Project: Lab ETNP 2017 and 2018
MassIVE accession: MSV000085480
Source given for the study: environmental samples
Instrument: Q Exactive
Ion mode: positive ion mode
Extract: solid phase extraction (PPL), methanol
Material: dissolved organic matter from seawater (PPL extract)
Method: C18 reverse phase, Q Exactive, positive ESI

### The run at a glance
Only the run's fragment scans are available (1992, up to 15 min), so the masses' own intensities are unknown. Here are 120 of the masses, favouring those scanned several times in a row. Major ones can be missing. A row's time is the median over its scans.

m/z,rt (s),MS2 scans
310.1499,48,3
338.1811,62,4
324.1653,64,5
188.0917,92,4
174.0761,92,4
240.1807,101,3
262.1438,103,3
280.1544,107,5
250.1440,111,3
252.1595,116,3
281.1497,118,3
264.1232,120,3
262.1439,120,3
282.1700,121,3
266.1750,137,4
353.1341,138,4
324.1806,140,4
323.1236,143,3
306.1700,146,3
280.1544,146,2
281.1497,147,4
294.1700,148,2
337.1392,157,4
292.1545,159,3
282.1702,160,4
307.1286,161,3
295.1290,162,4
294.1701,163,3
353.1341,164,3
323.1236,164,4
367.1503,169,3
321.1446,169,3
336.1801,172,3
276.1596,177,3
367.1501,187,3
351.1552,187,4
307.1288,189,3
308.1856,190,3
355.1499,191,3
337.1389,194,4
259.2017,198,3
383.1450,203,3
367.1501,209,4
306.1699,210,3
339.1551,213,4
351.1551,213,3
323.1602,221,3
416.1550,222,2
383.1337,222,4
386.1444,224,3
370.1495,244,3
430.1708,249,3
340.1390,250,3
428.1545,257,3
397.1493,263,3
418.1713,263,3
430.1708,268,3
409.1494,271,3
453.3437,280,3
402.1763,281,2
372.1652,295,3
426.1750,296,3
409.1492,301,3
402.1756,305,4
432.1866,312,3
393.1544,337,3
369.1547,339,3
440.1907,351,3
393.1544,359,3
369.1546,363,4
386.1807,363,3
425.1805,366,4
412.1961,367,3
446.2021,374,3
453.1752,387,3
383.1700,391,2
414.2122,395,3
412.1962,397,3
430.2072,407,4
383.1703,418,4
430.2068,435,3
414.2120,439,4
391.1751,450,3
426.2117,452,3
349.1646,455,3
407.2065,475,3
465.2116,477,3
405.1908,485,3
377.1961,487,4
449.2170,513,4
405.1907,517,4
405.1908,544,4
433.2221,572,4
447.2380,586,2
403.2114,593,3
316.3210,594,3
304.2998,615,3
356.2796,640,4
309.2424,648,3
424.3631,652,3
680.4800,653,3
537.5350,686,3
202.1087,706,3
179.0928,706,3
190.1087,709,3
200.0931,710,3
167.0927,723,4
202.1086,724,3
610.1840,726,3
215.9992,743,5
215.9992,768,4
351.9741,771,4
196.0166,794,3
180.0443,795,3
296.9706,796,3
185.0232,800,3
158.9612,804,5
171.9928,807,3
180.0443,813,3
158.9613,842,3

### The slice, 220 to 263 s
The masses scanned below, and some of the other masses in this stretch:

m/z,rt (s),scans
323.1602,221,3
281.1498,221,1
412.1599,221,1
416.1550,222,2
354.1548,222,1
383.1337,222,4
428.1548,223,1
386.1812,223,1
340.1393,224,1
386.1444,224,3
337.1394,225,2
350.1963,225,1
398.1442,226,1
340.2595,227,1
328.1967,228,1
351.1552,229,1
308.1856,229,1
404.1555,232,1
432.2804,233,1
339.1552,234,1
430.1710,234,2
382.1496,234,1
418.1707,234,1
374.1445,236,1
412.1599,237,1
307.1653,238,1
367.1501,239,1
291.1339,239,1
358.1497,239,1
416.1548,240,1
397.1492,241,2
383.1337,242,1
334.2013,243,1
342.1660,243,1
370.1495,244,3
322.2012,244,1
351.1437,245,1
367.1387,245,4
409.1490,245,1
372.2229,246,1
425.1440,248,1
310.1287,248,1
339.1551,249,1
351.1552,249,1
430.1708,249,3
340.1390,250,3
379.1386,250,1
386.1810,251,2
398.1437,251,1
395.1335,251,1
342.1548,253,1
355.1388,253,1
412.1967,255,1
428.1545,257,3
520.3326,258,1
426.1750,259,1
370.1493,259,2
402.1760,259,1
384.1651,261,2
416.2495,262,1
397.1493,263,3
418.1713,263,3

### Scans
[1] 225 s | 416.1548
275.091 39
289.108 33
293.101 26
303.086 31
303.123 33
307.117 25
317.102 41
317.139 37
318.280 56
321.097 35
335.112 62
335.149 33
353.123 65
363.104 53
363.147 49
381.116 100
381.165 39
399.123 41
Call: Likely formula C18H22O10 ([M+NH4]+, ion C18H26NO10+).
Peak assignments:
- m/z 275.091 C15H15O5+
- m/z 289.108 C16H17O5+
- m/z 293.101 C15H17O6+
- m/z 303.086 C16H15O6+
- m/z 303.123 C17H19O5+
- m/z 307.117 C16H19O6+
- m/z 317.102 C17H17O6+
- m/z 321.097 C16H17O7+
- m/z 335.112 C17H19O7+
- m/z 353.123 C17H21O8+ (CH5NO2 lost)

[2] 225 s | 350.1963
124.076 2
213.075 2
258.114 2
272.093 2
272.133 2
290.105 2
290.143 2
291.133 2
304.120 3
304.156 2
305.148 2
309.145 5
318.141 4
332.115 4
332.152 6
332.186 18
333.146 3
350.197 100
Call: Mass differences fit H2O to 332.186, C2H6O to 304.156. By mass alone: 124.076 C7H10NO+. No formula scored well. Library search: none.

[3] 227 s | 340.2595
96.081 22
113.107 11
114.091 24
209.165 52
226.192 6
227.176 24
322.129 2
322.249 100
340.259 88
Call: [M+H]+ of C18H33N3O3, probably O=C1CCCCCNC(=O)CCCCCNC(=O)CCCCCN1.
Ranked candidates for C18H33N3O3 [M+H]+:
- O=C1CCCCCNC(=O)CCCCCNC(=O)CCCCCN1 (0.75)
- none of these (0.25)
Peak assignments:
- m/z 96.081 C6H10N+
- m/z 113.107 C6H13N2+
- m/z 114.091 C6H12NO+
- m/z 209.165 C12H21N2O+
- m/z 226.192 C12H24N3O+
- m/z 227.176 C12H23N2O2+
- m/z 322.249 C18H32N3O2+ (H2O lost)
- m/z 340.259 precursor

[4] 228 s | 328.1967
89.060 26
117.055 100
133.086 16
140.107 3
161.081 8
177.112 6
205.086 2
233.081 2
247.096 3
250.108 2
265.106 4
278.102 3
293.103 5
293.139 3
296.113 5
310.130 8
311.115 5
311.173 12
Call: [M+NH4]+ of C13H26O8; a weak lead is COC(=O)COCCOCCOCCOCCOCCO or something close to it.
Ranked candidates for C13H26O8 [M+NH4]+:
- COC(=O)COCCOCCOCCOCCOCCO (0.24)
- none of these (0.76)
Peak assignments:
- m/z 89.060 C4H9O2+
- m/z 117.055 C5H9O3+
- m/z 133.086 C6H13O3+
- m/z 161.081 C7H13O4+
- m/z 177.112 C8H17O4+

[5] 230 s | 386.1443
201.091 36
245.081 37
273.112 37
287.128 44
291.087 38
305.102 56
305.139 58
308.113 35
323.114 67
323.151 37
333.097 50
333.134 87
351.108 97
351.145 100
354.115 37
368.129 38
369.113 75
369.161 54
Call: Composition C17H24NO9+; not identified further.
Peak assignments:
- m/z 201.091 C13H13O2+
- m/z 245.081 C14H13O4+
- m/z 273.112 C16H17O4+
- m/z 291.087 C15H15O6+
- m/z 305.102 C16H17O6+
- m/z 308.113 C15H18NO6+ (C2H6O3 lost)
- m/z 323.114 C16H19O7+ (CH5NO2 lost)
- m/z 333.097 C17H17O7+ (2 H2O + NH3 lost)
- m/z 351.108 C17H19O8+ (H2O + NH3 lost)

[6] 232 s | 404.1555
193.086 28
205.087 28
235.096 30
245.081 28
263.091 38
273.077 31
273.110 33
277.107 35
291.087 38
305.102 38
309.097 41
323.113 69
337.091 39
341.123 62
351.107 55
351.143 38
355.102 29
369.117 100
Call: Likely formula C17H22O10 ([M+NH4]+, ion C17H26NO10+).
Peak assignments:
- m/z 193.086 C11H13O3+
- m/z 205.087 C12H13O3+
- m/z 235.096 C13H15O4+
- m/z 245.081 C14H13O4+
- m/z 263.091 C14H15O5+
- m/z 277.107 C15H17O5+
- m/z 291.087 C15H15O6+
- m/z 305.102 C16H17O6+
- m/z 309.097 C15H17O7+
- m/z 323.113 C16H19O7+
- m/z 337.091 C16H17O8+
- m/z 341.123 C16H21O8+ (CH5NO2 lost)
- m/z 351.107 C17H19O8+ (2 H2O + NH3 lost)
- m/z 355.102 C16H19O9+

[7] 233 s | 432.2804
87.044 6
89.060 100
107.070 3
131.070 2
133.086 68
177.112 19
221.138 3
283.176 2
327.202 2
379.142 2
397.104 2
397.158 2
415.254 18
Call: [M+NH4]+ of C18H38O10, probably Nonaethylene glycol, OCCOCCOCCOCCOCCOCCOCCOCCOCCO. Class: Organooxygen compounds.
Ranked candidates for C18H38O10 [M+NH4]+:
- Nonaethylene glycol, OCCOCCOCCOCCOCCOCCOCCOCCOCCO (0.88)
- none of these (0.12)
Peak assignments:
- m/z 87.044 C4H7O2+
- m/z 89.060 C4H9O2+
- m/z 133.086 C6H13O3+
- m/z 177.112 C8H17O4+
- m/z 415.254 C18H39O10+ (NH3 lost)

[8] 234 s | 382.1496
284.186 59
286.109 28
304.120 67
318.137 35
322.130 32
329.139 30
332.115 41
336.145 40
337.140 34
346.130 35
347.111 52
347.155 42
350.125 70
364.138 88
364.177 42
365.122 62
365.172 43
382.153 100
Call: Best ion formula, uncertain: C18H24NO8+.

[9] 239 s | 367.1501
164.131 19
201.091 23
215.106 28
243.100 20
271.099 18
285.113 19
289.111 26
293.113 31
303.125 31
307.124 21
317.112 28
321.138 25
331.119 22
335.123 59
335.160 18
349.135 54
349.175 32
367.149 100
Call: Likely formula C17H22N2O7 ([M+H]+, ion C17H23N2O7+). A better scan would help confirm this.
Peak assignments:
- m/z 164.131 C10H16N2+•
- m/z 201.091 C13H13O2+
- m/z 215.106 C14H15O2+
- m/z 293.113 C14H17N2O5+ (C3H6O2 lost)
- m/z 335.123 C16H19N2O6+ (CH4O lost)
- m/z 367.149 precursor

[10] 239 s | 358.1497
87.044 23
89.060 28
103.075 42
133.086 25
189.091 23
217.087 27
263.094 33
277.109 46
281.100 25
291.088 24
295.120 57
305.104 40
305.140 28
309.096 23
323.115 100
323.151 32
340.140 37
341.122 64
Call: Likely formula C16H20O8 ([M+NH4]+, ion C16H24NO8+).

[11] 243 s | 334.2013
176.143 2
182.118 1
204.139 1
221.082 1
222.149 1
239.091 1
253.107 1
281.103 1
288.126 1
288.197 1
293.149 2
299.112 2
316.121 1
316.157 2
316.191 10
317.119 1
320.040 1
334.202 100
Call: Likely formula C19H27NO4 ([M+H]+, ion C19H28NO4+).
Ranked candidates for C19H27NO4 [M+H]+:
- Drotebanol, COc1ccc2c(c1OC)C13CCN(C)C(C2)C1(O)CCC(O)C3 (0.50)
- none of these (0.50)
Peak assignments:
- m/z 176.143 C12H18N+
- m/z 182.118 C10H16NO2+
- m/z 204.139 C13H18NO+
- m/z 221.082 C12H13O4+
- m/z 222.149 C13H20NO2+
- m/z 316.191 C19H26NO3+ (H2O lost)
- m/z 334.202 precursor

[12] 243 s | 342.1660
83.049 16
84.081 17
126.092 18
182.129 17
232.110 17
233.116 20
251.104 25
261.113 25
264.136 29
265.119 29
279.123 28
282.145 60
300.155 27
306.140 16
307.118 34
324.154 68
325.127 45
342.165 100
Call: Mass differences fit C2H2O to 300.155, C2H4O2 to 282.145, C3H9NO2 to 251.104. By mass alone: 126.092 C7H12NO+, 84.081 C5H10N+, 83.049 C5H7O+. Commonly read as 84.081 (lysine or pipecolate immonium), though other structures fit. No formula scored well. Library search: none.

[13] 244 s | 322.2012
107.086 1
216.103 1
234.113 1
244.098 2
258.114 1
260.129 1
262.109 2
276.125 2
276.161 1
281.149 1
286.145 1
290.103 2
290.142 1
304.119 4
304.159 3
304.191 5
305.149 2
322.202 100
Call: Best ion formula, uncertain: C18H28NO4+.

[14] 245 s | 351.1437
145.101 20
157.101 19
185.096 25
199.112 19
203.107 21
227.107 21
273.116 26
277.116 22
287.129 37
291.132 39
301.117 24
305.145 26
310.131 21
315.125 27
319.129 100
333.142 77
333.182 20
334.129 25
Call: Composition C18H23O7+; not identified further. A better scan would help confirm this.

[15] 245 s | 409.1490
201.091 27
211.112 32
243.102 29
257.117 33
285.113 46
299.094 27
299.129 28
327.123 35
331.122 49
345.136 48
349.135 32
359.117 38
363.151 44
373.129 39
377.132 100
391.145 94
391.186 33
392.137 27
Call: Mass differences fit 2 H2O to 373.129. No formula scored well. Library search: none.

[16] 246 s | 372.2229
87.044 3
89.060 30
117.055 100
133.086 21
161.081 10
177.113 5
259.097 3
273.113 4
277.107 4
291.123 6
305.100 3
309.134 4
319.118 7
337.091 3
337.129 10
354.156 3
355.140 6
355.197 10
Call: [M+NH4]+ of C15H30O9; a weak lead is COC(=O)COCCOCCOCCOCCOCCOCCO or something close to it.
Ranked candidates for C15H30O9 [M+NH4]+:
- COC(=O)COCCOCCOCCOCCOCCOCCO (0.17)
- O=C(O)CCOCCOCCOCCOCCOCCOCCO (0.04)
- none of these (0.79)
Peak assignments:
- m/z 89.060 C4H9O2+
- m/z 117.055 C5H9O3+
- m/z 133.086 C6H13O3+
- m/z 161.081 C7H13O4+
- m/z 177.113 C8H17O4+
- m/z 355.197 C15H31O9+ (NH3 lost)

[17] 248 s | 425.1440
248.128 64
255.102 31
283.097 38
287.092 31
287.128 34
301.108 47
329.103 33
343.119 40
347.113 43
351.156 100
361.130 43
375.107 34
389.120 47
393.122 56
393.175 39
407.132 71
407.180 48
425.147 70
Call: Likely formula C20H24O10 ([M+H]+, ion C20H25O10+).
Peak assignments:
- m/z 255.102 C16H15O3+
- m/z 283.097 C17H15O4+
- m/z 287.092 C16H15O5+
- m/z 287.128 C17H19O4+
- m/z 301.108 C17H17O5+
- m/z 329.103 C18H17O6+
- m/z 343.119 C19H19O6+
- m/z 347.113 C18H19O7+ (C2H6O3 lost)
- m/z 375.107 C19H19O8+
- m/z 425.147 precursor

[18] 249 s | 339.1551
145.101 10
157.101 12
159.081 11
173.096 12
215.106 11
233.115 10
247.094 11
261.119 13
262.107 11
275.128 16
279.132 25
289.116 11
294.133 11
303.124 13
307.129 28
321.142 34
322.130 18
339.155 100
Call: Best ion formula, uncertain: C16H23N2O6+.
Peak assignments:
- m/z 145.101 C11H13+
- m/z 157.101 C12H13+
- m/z 159.081 C11H11O+
- m/z 173.096 C12H13O+
- m/z 215.106 C14H15O2+
- m/z 262.107 C14H16NO4+ (C2H7NO2 lost)
- m/z 294.133 C15H20NO5+ (CH3NO lost)
- m/z 307.129 C15H19N2O5+ (CH4O lost)
- m/z 339.155 precursor

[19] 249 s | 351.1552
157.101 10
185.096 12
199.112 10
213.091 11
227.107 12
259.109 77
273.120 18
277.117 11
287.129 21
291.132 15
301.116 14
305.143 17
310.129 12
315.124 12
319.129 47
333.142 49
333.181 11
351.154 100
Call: Best ion formula, uncertain: C17H23N2O6+. A better scan would help confirm this.
Peak assignments:
- m/z 157.101 C12H13+
- m/z 185.096 C13H13O+
- m/z 199.112 C14H15O+
- m/z 213.091 C14H13O2+
- m/z 227.107 C15H15O2+
- m/z 259.109 C14H15N2O3+ (C3H8O3 lost)
- m/z 310.129 C15H20NO6+ (C2H3N lost)
- m/z 319.129 C16H19N2O5+ (CH4O lost)
- m/z 351.154 precursor

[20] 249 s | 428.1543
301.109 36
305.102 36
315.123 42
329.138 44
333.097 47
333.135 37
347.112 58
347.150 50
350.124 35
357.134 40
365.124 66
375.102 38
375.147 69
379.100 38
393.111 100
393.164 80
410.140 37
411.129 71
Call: Composition C19H26NO10+; not identified further.
Peak assignments:
- m/z 305.102 C16H17O6+
- m/z 315.123 C18H19O5+
- m/z 333.097 C17H17O7+
- m/z 347.112 C18H19O7+
- m/z 350.124 C17H20NO7+ (C2H6O3 lost)
- m/z 365.124 C18H21O8+ (CH5NO2 lost)
- m/z 411.129 C19H23O10+ (NH3 lost)

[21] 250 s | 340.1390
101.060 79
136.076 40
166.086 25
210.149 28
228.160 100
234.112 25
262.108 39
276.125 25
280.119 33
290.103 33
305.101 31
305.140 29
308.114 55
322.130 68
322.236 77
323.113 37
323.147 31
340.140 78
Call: Composition C16H22NO7+; not identified further.
Peak assignments:
- m/z 101.060 C5H9O2+
- m/z 136.076 C8H10NO+
- m/z 166.086 C9H12NO2+
- m/z 210.149 C12H20NO2+
- m/z 234.112 C13H16NO3+
- m/z 262.108 C14H16NO4+ (C2H6O3 lost)
- m/z 280.119 C14H18NO5+ (C2H4O2 lost)
- m/z 290.103 C15H16NO5+
- m/z 308.114 C15H18NO6+ (CH4O lost)
- m/z 322.130 C16H20NO6+ (H2O lost)
- m/z 323.113 C16H19O7+ (NH3 lost)
- m/z 340.140 precursor

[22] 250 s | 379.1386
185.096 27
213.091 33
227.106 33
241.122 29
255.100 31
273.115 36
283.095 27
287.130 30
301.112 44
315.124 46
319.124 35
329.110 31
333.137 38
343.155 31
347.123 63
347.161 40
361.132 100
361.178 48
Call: No formula scored well. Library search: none.

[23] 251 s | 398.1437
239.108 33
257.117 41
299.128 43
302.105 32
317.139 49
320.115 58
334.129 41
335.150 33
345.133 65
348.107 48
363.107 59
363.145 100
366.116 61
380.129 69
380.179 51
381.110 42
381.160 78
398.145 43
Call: Best ion formula, uncertain: C18H24NO9+.

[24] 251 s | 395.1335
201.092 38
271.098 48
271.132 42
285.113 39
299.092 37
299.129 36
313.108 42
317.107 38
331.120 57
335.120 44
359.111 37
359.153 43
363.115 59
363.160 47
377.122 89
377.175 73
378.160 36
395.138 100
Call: Likely formula C19H22O9 ([M+H]+, ion C19H23O9+).

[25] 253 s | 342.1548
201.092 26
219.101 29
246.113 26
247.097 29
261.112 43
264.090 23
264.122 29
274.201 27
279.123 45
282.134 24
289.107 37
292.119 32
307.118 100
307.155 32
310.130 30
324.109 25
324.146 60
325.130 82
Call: Mass differences fit NH3 to 325.130, CH4O to 310.130, H2O + NH3 to 307.118, C2H4O2 to 282.134. No formula scored well. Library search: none.

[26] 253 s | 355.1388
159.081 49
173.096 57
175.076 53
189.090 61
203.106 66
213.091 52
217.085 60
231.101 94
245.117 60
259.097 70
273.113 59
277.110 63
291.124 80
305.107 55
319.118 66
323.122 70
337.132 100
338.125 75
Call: Likely formula C17H22O8 ([M+H]+, ion C17H23O8+).
Peak assignments:
- m/z 159.081 C11H11O+
- m/z 173.096 C12H13O+
- m/z 175.076 C11H11O2+
- m/z 189.090 C12H13O2+
- m/z 203.106 C13H15O2+
- m/z 213.091 C14H13O2+
- m/z 217.085 C13H13O3+
- m/z 231.101 C14H15O3+
- m/z 245.117 C15H17O3+
- m/z 259.097 C15H15O4+
- m/z 273.113 C16H17O4+
- m/z 291.124 C16H19O5+ (CH2O2 + H2O lost)
- m/z 319.118 C17H19O6+ (2 H2O lost)

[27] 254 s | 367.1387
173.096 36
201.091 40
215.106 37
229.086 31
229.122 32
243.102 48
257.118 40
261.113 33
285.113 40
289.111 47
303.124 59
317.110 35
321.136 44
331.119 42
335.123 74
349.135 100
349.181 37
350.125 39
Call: Mass differences fit 2 H2O to 331.119, CH2O2 + H2O to 303.124. No formula scored well. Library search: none.

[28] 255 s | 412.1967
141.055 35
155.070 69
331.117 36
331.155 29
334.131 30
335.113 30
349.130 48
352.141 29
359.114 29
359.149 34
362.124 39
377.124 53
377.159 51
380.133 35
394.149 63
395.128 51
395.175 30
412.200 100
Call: Mass differences fit H2O + NH3 to 377.159. By mass alone: 155.070 C8H11O3+, 141.055 C7H9O3+. No formula scored well. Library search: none.

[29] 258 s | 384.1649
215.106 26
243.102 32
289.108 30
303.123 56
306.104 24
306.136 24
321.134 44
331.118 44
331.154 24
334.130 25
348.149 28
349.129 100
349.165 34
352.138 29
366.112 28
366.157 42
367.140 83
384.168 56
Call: Composition C18H26NO8+; not identified further.

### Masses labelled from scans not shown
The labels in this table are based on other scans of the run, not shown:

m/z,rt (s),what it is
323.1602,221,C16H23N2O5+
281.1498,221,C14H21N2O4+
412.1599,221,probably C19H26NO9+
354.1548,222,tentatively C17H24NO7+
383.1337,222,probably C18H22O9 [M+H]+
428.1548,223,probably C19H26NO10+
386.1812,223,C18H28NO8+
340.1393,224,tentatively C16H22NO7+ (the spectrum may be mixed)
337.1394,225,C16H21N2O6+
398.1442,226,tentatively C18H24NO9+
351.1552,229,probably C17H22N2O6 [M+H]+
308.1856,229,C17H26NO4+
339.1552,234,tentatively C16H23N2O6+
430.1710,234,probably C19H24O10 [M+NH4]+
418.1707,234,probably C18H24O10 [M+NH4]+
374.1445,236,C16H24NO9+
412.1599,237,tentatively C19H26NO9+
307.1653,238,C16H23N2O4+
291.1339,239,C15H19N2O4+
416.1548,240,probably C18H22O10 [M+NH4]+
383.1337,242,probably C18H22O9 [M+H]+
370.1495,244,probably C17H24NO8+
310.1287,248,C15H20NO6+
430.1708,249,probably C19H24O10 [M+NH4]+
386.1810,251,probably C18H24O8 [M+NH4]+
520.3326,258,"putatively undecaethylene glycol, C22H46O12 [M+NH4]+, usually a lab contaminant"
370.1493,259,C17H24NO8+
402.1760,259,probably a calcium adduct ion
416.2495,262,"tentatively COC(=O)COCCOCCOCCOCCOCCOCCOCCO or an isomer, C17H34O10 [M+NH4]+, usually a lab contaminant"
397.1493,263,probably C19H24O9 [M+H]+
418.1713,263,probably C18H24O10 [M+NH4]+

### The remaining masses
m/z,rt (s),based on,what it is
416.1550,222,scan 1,probably C18H22O10 [M+NH4]+
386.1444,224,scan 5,C17H24NO9+
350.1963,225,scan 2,unknown
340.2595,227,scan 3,"likely O=C1CCCCCNC(=O)CCCCCNC(=O)CCCCCN1, C18H33N3O3 [M+H]+, usually a lab contaminant"
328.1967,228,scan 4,"tentatively COC(=O)COCCOCCOCCOCCOCCO or an isomer, C13H26O8 [M+NH4]+, usually a lab contaminant"
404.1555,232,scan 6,probably C17H22O10 [M+NH4]+
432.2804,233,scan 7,"likely Nonaethylene glycol, C18H38O10 [M+NH4]+, usually a lab contaminant"
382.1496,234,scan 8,tentatively C18H24NO8+
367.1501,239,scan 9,probably C17H22N2O7 [M+H]+
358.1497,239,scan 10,probably C16H20O8 [M+NH4]+
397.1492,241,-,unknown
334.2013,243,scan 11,probably C19H27NO4 [M+H]+
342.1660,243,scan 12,unknown
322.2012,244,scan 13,tentatively C18H28NO4+
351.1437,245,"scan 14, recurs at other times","probably C18H23O7+ (perhaps background, or a peak's tail)"
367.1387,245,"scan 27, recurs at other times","unknown (perhaps background, or a peak's tail)"
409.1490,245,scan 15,unknown
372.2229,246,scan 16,"tentatively COC(=O)COCCOCCOCCOCCOCCOCCO or an isomer, C15H30O9 [M+NH4]+, usually a lab contaminant"
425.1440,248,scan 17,probably C20H24O10 [M+H]+
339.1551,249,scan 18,tentatively C16H23N2O6+
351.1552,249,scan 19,tentatively C17H23N2O6+
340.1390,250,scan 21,C16H22NO7+
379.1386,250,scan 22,unknown
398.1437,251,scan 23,tentatively C18H24NO9+
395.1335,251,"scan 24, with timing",probably [M+H-H2O]+ of the molecule that gives 430.1708 (C19H24O10)
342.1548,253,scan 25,unknown
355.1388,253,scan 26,probably C17H22O8 [M+H]+
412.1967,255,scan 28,unknown
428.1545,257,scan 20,C19H26NO10+
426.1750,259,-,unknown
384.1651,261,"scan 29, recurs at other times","probably C18H26NO8+ (perhaps background, or a peak's tail)"

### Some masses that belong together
- At 249 s, 2 masses probably come from one molecule, C19H24O10: 430.1708 [M+NH4]+ and 395.1335 [M+H-H2O]+.